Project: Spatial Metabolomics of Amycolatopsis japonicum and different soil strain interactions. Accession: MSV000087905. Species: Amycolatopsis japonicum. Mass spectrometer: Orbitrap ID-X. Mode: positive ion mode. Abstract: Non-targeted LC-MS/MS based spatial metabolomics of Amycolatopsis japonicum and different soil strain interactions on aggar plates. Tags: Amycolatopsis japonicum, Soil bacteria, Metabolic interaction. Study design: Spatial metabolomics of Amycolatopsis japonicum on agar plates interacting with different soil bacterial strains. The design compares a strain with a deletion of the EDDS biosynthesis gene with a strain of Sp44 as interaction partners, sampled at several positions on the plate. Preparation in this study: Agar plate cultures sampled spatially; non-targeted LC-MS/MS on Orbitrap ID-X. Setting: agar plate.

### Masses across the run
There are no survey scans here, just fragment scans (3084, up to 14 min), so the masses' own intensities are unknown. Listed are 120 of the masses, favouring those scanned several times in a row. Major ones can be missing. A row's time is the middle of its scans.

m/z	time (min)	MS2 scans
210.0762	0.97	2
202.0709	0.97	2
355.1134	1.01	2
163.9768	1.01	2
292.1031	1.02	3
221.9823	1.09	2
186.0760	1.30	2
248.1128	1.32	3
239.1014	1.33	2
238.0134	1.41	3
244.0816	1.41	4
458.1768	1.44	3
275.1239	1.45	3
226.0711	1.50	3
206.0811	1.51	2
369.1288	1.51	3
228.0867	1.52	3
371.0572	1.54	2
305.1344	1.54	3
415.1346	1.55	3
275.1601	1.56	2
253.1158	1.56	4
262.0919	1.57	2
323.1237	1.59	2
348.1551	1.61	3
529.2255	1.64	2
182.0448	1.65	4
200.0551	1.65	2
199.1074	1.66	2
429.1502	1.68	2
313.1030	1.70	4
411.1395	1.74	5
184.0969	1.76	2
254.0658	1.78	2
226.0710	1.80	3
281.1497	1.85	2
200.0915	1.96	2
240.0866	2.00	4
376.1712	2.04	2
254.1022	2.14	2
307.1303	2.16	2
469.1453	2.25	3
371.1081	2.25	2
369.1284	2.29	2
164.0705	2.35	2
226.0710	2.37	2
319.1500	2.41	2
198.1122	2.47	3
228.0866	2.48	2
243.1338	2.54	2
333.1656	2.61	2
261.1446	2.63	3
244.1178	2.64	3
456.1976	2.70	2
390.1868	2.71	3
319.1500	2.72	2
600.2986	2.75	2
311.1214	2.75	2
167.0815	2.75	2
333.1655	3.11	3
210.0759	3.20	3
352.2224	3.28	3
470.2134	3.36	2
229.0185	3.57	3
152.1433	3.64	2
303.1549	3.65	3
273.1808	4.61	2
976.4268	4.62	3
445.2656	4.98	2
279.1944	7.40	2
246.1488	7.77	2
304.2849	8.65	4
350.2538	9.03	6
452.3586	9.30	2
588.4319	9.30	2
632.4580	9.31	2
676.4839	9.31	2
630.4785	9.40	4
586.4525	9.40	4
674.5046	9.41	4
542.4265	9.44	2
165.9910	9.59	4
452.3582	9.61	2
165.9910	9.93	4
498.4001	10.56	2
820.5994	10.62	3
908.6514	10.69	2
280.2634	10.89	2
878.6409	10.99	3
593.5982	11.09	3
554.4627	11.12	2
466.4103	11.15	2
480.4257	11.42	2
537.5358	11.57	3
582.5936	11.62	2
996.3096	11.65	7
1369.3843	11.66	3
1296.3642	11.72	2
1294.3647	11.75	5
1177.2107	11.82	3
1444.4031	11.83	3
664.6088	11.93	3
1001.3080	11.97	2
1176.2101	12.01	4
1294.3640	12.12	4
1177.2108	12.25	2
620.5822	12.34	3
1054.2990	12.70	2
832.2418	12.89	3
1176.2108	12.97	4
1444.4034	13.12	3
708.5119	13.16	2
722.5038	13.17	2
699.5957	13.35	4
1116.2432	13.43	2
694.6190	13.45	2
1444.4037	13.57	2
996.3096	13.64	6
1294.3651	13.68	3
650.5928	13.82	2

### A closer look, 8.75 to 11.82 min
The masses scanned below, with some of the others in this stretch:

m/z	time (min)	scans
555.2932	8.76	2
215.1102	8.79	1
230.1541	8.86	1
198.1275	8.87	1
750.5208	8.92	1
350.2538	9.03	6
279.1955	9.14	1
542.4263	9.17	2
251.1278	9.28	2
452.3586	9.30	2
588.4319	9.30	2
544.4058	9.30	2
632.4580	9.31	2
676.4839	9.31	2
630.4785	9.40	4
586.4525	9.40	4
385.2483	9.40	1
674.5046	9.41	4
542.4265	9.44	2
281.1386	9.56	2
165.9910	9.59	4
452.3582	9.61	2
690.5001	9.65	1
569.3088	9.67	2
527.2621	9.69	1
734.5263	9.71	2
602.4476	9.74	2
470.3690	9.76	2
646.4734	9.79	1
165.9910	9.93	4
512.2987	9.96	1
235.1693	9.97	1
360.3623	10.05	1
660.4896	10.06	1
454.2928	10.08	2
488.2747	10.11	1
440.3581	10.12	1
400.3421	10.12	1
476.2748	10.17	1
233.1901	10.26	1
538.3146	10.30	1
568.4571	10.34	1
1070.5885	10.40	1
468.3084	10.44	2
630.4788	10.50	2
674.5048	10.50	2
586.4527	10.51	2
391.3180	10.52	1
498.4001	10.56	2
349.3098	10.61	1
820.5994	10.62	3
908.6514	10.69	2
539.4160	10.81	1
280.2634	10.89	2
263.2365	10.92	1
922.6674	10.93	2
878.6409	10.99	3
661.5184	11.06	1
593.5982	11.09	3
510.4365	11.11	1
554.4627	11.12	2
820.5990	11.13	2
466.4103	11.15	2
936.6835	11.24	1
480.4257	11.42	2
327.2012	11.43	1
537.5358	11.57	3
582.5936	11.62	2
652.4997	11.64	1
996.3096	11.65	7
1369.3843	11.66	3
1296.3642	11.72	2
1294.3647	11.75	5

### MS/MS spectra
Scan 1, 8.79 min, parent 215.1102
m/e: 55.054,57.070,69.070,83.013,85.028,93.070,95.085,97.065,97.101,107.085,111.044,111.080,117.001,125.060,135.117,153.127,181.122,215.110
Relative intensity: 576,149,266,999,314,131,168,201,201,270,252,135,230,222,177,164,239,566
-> C11H19O2S+; most likely C11H18O2S as [M+H]+. No structure assigned. Confidence 0.98.
Peak formulas, by exact mass:
m/z 215.110 C11H19O2S+ precursor
m/z 181.122 C11H17O2+ (loss of H2S)
m/z 153.127 C10H17O+ (loss of CH2OS)
m/z 135.117 C10H15+ (loss of CH4O2S)
m/z 125.060 C7H9O2+ (loss of C4H10S)
m/z 117.001 C4H5O2S+ (loss of C7H14)
m/z 111.080 C7H11O+
m/z 111.044 C6H7O2+
m/z 107.085 C8H11+
m/z 97.101 C7H13+
m/z 97.065 C6H9O+
m/z 95.085 C7H11+
m/z 93.070 C7H9+
m/z 85.028 C4H5O2+
m/z 83.013 C4H3O2+
m/z 69.070 C5H9+
m/z 57.070 C4H9+
m/z 55.054 C4H7+

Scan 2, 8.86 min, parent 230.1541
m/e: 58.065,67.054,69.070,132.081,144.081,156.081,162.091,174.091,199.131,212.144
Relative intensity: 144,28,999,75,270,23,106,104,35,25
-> C15H20NO+; most likely C15H19NO as [M+H]+. No structure assigned. Confidence 0.97.
Peak formulas, by exact mass:
m/z 174.091 C11H12NO+ (loss of C4H8)
m/z 162.091 C10H12NO+ (loss of C5H8)
m/z 144.081 C10H10N+ (loss of C5H10O)
m/z 132.081 C9H10N+ (loss of C6H10O)
m/z 69.070 C5H9+
m/z 58.065 C3H8N+
Ranked candidates for C15H19NO [M+H]+:
6-prenyltryptophol, CC(C)=CCc1ccc2c(CCO)c[nH]c2c1, p=0.10
5-Prenyltryptophol, CC(C)=CCc1ccc2[nH]cc(CCO)c2c1, p=0.09
something else, p=0.81

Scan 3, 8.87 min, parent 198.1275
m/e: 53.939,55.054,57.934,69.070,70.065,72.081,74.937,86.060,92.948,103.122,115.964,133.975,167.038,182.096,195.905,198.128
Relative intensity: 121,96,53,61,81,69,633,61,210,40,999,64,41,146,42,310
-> The ion is C14H16N+. May be an in-source fragment. Some main peaks are unassigned, so the spectrum may be mixed.

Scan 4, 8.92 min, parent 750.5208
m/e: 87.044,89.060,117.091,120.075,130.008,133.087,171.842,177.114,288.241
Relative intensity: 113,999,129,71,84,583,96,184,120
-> Low-mass fragments fit 117.091 C6H13O2+, 89.060 C4H9O2+, 87.044 C4H7O2+.

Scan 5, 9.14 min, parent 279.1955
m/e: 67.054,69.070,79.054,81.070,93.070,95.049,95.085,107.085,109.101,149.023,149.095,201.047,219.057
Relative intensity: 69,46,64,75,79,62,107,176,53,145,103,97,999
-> Low-mass fragments fit 109.101 C8H13+, 107.085 C8H11+, 95.085 C7H11+, 95.049 C6H7O+, 93.070 C7H9+, 81.070 C6H9+, 79.054 C6H7+, 67.054 C5H7+.

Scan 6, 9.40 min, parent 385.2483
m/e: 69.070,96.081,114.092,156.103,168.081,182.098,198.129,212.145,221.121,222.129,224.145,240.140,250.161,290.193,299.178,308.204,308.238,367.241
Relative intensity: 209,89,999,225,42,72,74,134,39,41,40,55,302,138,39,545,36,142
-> C23H33N2O3+; most likely C23H32N2O3 as [M+H]+. No structure assigned. Confidence 0.82.
Peak formulas, by exact mass:
m/z 168.081 C12H10N+
m/z 156.103 C8H14NO2+
m/z 114.092 C6H12NO+
m/z 96.081 C6H10N+
m/z 69.070 C5H9+

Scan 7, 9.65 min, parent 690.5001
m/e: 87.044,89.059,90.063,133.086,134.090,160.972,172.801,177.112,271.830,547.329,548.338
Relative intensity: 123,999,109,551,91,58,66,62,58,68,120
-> C33H72NO13+; most likely C33H68O13 as [M+NH4]+. No structure assigned. Confidence 0.91.
Peak formulas, by exact mass:
m/z 177.112 C8H17O4+
m/z 160.972 C4HO7+
m/z 133.086 C6H13O3+
m/z 89.059 C4H9O2+
m/z 87.044 C4H7O2+
Ranked candidates for C33H68O13 [M+NH4]+:
CCCCCCCCCOCCOCCOCCOCCOCCOCCOCCOCCOCCOCCOCCOCCO, p=0.49
something else, p=0.51

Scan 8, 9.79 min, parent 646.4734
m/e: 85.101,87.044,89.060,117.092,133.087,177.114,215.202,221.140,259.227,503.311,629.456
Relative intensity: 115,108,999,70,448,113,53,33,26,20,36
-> C31H68NO12+; most likely C31H64O12 as [M+NH4]+. No structure assigned. Confidence 0.97.
Peak formulas, by exact mass:
m/z 177.114 C11H15NO+•
m/z 133.087 C6H13O3+
m/z 117.092 C6H13O2+
m/z 89.060 C4H9O2+
m/z 87.044 C4H7O2+
m/z 85.101 C6H13+
Ranked candidates for C31H64O12 [M+NH4]+:
CCCCCCCCCOCCOCCOCCOCCOCCOCCOCCOCCOCCOCCOCCO, p=0.45
something else, p=0.55

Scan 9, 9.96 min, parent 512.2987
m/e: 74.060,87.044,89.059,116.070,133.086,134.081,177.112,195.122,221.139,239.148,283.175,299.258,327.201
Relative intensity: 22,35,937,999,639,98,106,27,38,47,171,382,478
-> Tentative formulas, best first: C23H47NO9P+ 0.54. Top candidate: [M+H]+ of C23H46NO9P. Under C23H47NO9P+: fragment formulas: 299.258 C18H35O3+, 239.148 C10H23O6+, 177.112 C8H17O4+, 134.081 C5H12NO3+, 133.086 C6H13O3+, 116.070 C5H10NO2+, 89.059 C4H9O2+.

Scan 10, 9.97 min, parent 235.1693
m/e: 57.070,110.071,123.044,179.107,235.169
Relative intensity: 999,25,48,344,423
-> The ion is C15H23O2+. Confidence 1.00.
Peak formulas, by exact mass:
m/z 235.169 C15H23O2+ precursor
m/z 179.107 C11H15O2+ (loss of C4H8)
m/z 123.044 C7H7O2+
m/z 57.070 C4H9+

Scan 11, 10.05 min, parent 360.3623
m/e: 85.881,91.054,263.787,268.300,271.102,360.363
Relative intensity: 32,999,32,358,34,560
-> The ion is C25H46N+. Confidence 1.00. Likely class: Benzene and substituted derivatives.
Peak formulas, by exact mass:
m/z 360.363 C25H46N+ precursor
m/z 268.300 C18H38N+ (loss of C7H8)
m/z 91.054 C7H7+

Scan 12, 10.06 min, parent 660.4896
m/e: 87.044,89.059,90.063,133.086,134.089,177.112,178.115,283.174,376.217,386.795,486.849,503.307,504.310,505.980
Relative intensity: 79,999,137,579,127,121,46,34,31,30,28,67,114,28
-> C32H70NO12+; most likely C32H66O12 as [M+NH4]+. No structure assigned. Confidence 0.92.
Peak formulas, by exact mass:
m/z 503.307 C22H47O12+
m/z 177.112 C8H17O4+
m/z 133.086 C6H13O3+
m/z 89.059 C4H9O2+
m/z 87.044 C4H7O2+
Ranked candidates for C32H66O12 [M+NH4]+:
CCCCCCCCCCOCCOCCOCCOCCOCCOCCOCCOCCOCCOCCOCCO, p=0.47
something else, p=0.53

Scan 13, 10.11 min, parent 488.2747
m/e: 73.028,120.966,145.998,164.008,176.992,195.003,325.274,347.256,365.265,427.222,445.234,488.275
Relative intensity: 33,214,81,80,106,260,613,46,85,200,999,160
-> The ion is C22H44NNaO7P+.

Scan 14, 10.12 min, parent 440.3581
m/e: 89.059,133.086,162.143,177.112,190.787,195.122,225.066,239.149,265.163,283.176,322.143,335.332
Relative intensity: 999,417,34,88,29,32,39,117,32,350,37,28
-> C22H50NO7+; most likely C22H46O7 as [M+NH4]+. No structure assigned. Confidence 0.98.
Peak formulas, by exact mass:
m/z 239.149 C10H23O6+
m/z 177.112 C8H17O4+
m/z 133.086 C6H13O3+
m/z 89.059 C4H9O2+
Ranked candidates for C22H46O7 [M+NH4]+:
CCCCCCCCC(C)OCCOCCOCCOCCOCCOCCO (in silico), p=0.10
CCCCCC(CCCC)OCCOCCOCCOCCOCCOCCO, p=0.08
CCCCCCC(CCC)OCCOCCOCCOCCOCCOCCO, p=0.06
CCCCCCCCCCOCCOCCOCCOCCOCCOCCO, p=0.04
CCCCCCCC(CC)OCCOCCOCCOCCOCCOCCO (in silico), p=0.04
something else, p=0.68

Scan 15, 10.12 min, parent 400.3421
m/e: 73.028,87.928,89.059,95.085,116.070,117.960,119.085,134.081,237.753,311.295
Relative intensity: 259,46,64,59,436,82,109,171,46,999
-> The ion is C23H46NO4+. Confidence 1.00.
Peak formulas, by exact mass:
m/z 311.295 C20H39O2+ (loss of C3H7NO2)
m/z 134.081 C5H12NO3+
m/z 119.085 C9H11+
m/z 116.070 C5H10NO2+
m/z 95.085 C7H11+
m/z 73.028 C3H5O2+

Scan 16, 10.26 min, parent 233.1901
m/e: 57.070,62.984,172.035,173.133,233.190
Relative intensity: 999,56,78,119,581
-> C16H25O+; most likely C16H24O as [M+H]+. No structure assigned. Confidence 0.88.
Peak formulas, by exact mass:
m/z 233.190 C16H25O+ precursor
m/z 173.133 C13H17+ (loss of C3H8O)
m/z 57.070 C4H9+

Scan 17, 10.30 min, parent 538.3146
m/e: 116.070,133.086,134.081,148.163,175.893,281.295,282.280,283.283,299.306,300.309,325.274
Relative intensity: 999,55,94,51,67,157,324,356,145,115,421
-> C25H49NO9P+; most likely C25H48NO9P as [M+H]+. No structure assigned. Confidence 0.76. Likely class: Glycerophospholipids.
Peak formulas, by exact mass:
m/z 325.274 C20H37O3+
m/z 134.081 C5H12NO3+
m/z 133.086 C6H13O3+
m/z 116.070 C5H10NO2+

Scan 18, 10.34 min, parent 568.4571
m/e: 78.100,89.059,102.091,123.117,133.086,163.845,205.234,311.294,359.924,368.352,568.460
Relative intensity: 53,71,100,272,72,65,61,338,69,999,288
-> The ion is C33H62NO6+. Confidence 0.99.
Peak formulas, by exact mass:
m/z 568.460 C33H62NO6+ precursor
m/z 368.352 C23H46NO2+
m/z 311.294 C20H39O2+
m/z 123.117 C9H15+
m/z 102.091 C5H12NO+

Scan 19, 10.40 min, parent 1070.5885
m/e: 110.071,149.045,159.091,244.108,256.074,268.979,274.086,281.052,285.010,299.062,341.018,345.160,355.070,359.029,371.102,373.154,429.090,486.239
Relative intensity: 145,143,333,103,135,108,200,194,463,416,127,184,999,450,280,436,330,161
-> Low-mass fragments fit 159.091 C10H11N2+, 110.071 C5H8N3+.

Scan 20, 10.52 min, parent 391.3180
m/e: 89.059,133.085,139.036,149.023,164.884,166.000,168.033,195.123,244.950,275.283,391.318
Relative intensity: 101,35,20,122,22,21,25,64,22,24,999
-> Low-mass fragments fit 133.085 C6H13O3+, 89.059 C4H9O2+.

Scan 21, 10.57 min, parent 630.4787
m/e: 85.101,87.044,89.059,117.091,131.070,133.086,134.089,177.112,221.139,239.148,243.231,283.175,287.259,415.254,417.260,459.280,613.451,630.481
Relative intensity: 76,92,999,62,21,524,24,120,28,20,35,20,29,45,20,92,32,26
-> Level 3: related to the [M+NH4]+ ion of Polidocanol, CCCCCCCCCCCCOCCOCCOCCOCCOCCOCCOCCOCCOCCO, with +CH2O (+30.0106 Da). Ion C31H68NO11+, neutral C31H64O11. The formula is firmer than the structure.
Peak formulas, by exact mass:
m/z 630.481 C31H68NO11+ precursor
m/z 613.451 C31H65O11+ (loss of NH3)
m/z 415.254 C18H39O10+
m/z 283.175 C12H27O7+
m/z 243.231 C15H31O2+
m/z 239.148 C10H23O6+
m/z 221.139 C10H21O5+
m/z 177.112 C8H17O4+
m/z 133.086 C6H13O3+
m/z 131.070 C6H11O3+
m/z 117.091 C6H13O2+
m/z 89.059 C4H9O2+
m/z 87.044 C4H7O2+
m/z 85.101 C6H13+

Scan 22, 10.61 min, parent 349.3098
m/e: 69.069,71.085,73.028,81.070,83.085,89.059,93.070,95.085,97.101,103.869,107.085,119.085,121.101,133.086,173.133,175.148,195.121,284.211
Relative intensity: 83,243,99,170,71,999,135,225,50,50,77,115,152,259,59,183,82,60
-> Best ion formula, uncertain: C23H41O2+. Confidence 0.81.
Peak formulas, by exact mass:
m/z 175.148 C13H19+
m/z 173.133 C13H17+
m/z 121.101 C9H13+
m/z 119.085 C9H11+
m/z 107.085 C8H11+
m/z 97.101 C7H13+
m/z 95.085 C7H11+
m/z 93.070 C7H9+
m/z 83.085 C6H11+
m/z 81.070 C6H9+
m/z 73.028 C3H5O2+
m/z 71.085 C5H11+
m/z 69.069 C5H9+

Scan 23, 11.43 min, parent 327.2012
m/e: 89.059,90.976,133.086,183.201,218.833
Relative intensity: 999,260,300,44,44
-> heptaethylene glycol, OCCOCCOCCOCCOCCOCCOCCO; C14H30O8, [M+H]+. No standard was run. Confidence 0.98.
Peak formulas, by exact mass:
m/z 133.086 C6H13O3+ from *CCOCCOCCO
m/z 89.059 C4H9O2+ from *CCOCCO
Ranked candidates for C14H30O8 [M+H]+:
heptaethylene glycol, OCCOCCOCCOCCOCCOCCOCCO, p=0.98
something else, p=0.02

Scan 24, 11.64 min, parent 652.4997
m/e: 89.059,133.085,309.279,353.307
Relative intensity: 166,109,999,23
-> [M+NH4]+ of C34H66O10; a weak lead is CCCCCCCCC=CCCCCCCCC(=O)OCCOCCOCCOCCOCCOCCOCCOCCO or something close to it. Confidence 0.56.
Peak formulas, by exact mass:
m/z 309.279 C20H37O2+

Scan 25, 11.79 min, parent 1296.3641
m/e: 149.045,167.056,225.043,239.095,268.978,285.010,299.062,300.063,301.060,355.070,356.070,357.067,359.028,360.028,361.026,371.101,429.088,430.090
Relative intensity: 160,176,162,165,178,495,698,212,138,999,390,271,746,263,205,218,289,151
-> Reads as siloxane background ion. Confidence 0.95.

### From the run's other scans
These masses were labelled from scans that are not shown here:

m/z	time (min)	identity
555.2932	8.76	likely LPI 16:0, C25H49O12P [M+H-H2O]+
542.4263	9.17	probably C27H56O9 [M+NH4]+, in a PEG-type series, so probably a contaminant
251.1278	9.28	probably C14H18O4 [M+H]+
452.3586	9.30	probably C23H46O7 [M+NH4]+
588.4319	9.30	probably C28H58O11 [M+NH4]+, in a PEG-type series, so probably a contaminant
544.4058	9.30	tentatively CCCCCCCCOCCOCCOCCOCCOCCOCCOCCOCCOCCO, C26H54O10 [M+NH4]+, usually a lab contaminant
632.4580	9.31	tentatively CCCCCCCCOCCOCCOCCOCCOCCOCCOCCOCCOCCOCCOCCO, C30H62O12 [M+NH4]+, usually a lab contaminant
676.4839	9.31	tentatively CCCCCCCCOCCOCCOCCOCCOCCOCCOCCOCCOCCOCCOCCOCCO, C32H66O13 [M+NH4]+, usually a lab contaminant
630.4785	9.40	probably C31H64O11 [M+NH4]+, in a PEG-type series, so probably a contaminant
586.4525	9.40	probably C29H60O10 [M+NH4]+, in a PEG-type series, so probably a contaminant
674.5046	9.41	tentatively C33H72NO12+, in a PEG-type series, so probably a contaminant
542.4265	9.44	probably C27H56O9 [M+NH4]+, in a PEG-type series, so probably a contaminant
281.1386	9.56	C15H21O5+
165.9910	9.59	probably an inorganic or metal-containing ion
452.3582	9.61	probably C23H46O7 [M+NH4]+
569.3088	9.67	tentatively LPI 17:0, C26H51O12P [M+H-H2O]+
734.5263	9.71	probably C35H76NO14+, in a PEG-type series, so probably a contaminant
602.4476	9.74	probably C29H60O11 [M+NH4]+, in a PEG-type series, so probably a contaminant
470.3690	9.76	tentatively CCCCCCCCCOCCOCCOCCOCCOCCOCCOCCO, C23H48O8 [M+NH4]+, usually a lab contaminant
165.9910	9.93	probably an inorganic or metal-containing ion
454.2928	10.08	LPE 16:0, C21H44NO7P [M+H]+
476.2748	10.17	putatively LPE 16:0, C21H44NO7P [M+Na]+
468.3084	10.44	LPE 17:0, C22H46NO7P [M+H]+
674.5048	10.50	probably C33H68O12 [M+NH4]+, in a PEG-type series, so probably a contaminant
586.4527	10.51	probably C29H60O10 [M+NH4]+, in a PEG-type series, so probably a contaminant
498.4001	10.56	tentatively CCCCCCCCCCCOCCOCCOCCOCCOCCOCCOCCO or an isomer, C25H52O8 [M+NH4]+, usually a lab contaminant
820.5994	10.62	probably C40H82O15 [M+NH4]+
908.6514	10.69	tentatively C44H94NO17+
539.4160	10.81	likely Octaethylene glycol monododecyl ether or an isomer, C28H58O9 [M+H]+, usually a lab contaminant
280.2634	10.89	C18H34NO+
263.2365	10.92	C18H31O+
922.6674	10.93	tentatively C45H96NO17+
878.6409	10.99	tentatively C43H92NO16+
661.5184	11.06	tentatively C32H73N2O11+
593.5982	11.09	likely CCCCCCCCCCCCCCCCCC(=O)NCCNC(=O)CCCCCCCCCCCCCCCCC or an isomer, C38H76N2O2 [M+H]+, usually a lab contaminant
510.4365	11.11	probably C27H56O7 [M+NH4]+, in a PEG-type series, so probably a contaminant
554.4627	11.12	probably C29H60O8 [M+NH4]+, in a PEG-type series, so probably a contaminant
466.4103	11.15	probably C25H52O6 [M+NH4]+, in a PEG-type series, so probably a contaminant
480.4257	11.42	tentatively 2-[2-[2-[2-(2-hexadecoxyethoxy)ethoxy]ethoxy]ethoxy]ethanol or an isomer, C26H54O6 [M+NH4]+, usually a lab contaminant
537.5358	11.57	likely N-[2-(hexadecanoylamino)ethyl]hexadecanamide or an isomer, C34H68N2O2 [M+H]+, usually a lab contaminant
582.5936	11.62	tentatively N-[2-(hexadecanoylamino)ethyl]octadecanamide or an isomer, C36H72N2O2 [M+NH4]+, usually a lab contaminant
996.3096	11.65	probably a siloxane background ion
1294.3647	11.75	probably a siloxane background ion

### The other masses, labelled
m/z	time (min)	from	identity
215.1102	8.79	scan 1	probably C11H18O2S [M+H]+
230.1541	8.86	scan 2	probably C15H19NO [M+H]+
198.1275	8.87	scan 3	probably C14H16N+ (the spectrum may be mixed)
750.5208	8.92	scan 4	unlabelled
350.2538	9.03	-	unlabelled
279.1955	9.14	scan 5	unlabelled
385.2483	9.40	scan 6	probably C23H32N2O3 [M+H]+
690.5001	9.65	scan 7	probably C33H68O13 [M+NH4]+, in a PEG-type series, so probably a contaminant
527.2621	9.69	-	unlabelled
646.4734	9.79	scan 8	probably C31H64O12 [M+NH4]+, in a PEG-type series, so probably a contaminant
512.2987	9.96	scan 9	unlabelled
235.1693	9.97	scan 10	C15H23O2+
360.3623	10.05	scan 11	C25H46N+
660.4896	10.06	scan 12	probably C32H66O12 [M+NH4]+
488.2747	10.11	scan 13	probably C22H44NNaO7P+
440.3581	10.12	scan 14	probably C22H46O7 [M+NH4]+
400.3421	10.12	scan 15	C23H46NO4+
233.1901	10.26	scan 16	probably C16H24O [M+H]+
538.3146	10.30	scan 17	probably C25H48NO9P [M+H]+
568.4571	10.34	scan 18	C33H62NO6+
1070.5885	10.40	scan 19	unlabelled
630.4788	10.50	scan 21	probably C31H64O11 [M+NH4]+, in a PEG-type series, so probably a contaminant
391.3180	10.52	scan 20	unlabelled
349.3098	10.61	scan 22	tentatively C23H41O2+
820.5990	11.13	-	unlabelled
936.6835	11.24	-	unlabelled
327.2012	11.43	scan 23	heptaethylene glycol, C14H30O8 [M+H]+, usually a lab contaminant
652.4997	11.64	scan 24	tentatively CCCCCCCCC=CCCCCCCCC(=O)OCCOCCOCCOCCOCCOCCOCCOCCO or an isomer, C34H66O10 [M+NH4]+, usually a lab contaminant
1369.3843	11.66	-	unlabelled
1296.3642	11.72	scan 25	probably a siloxane background ion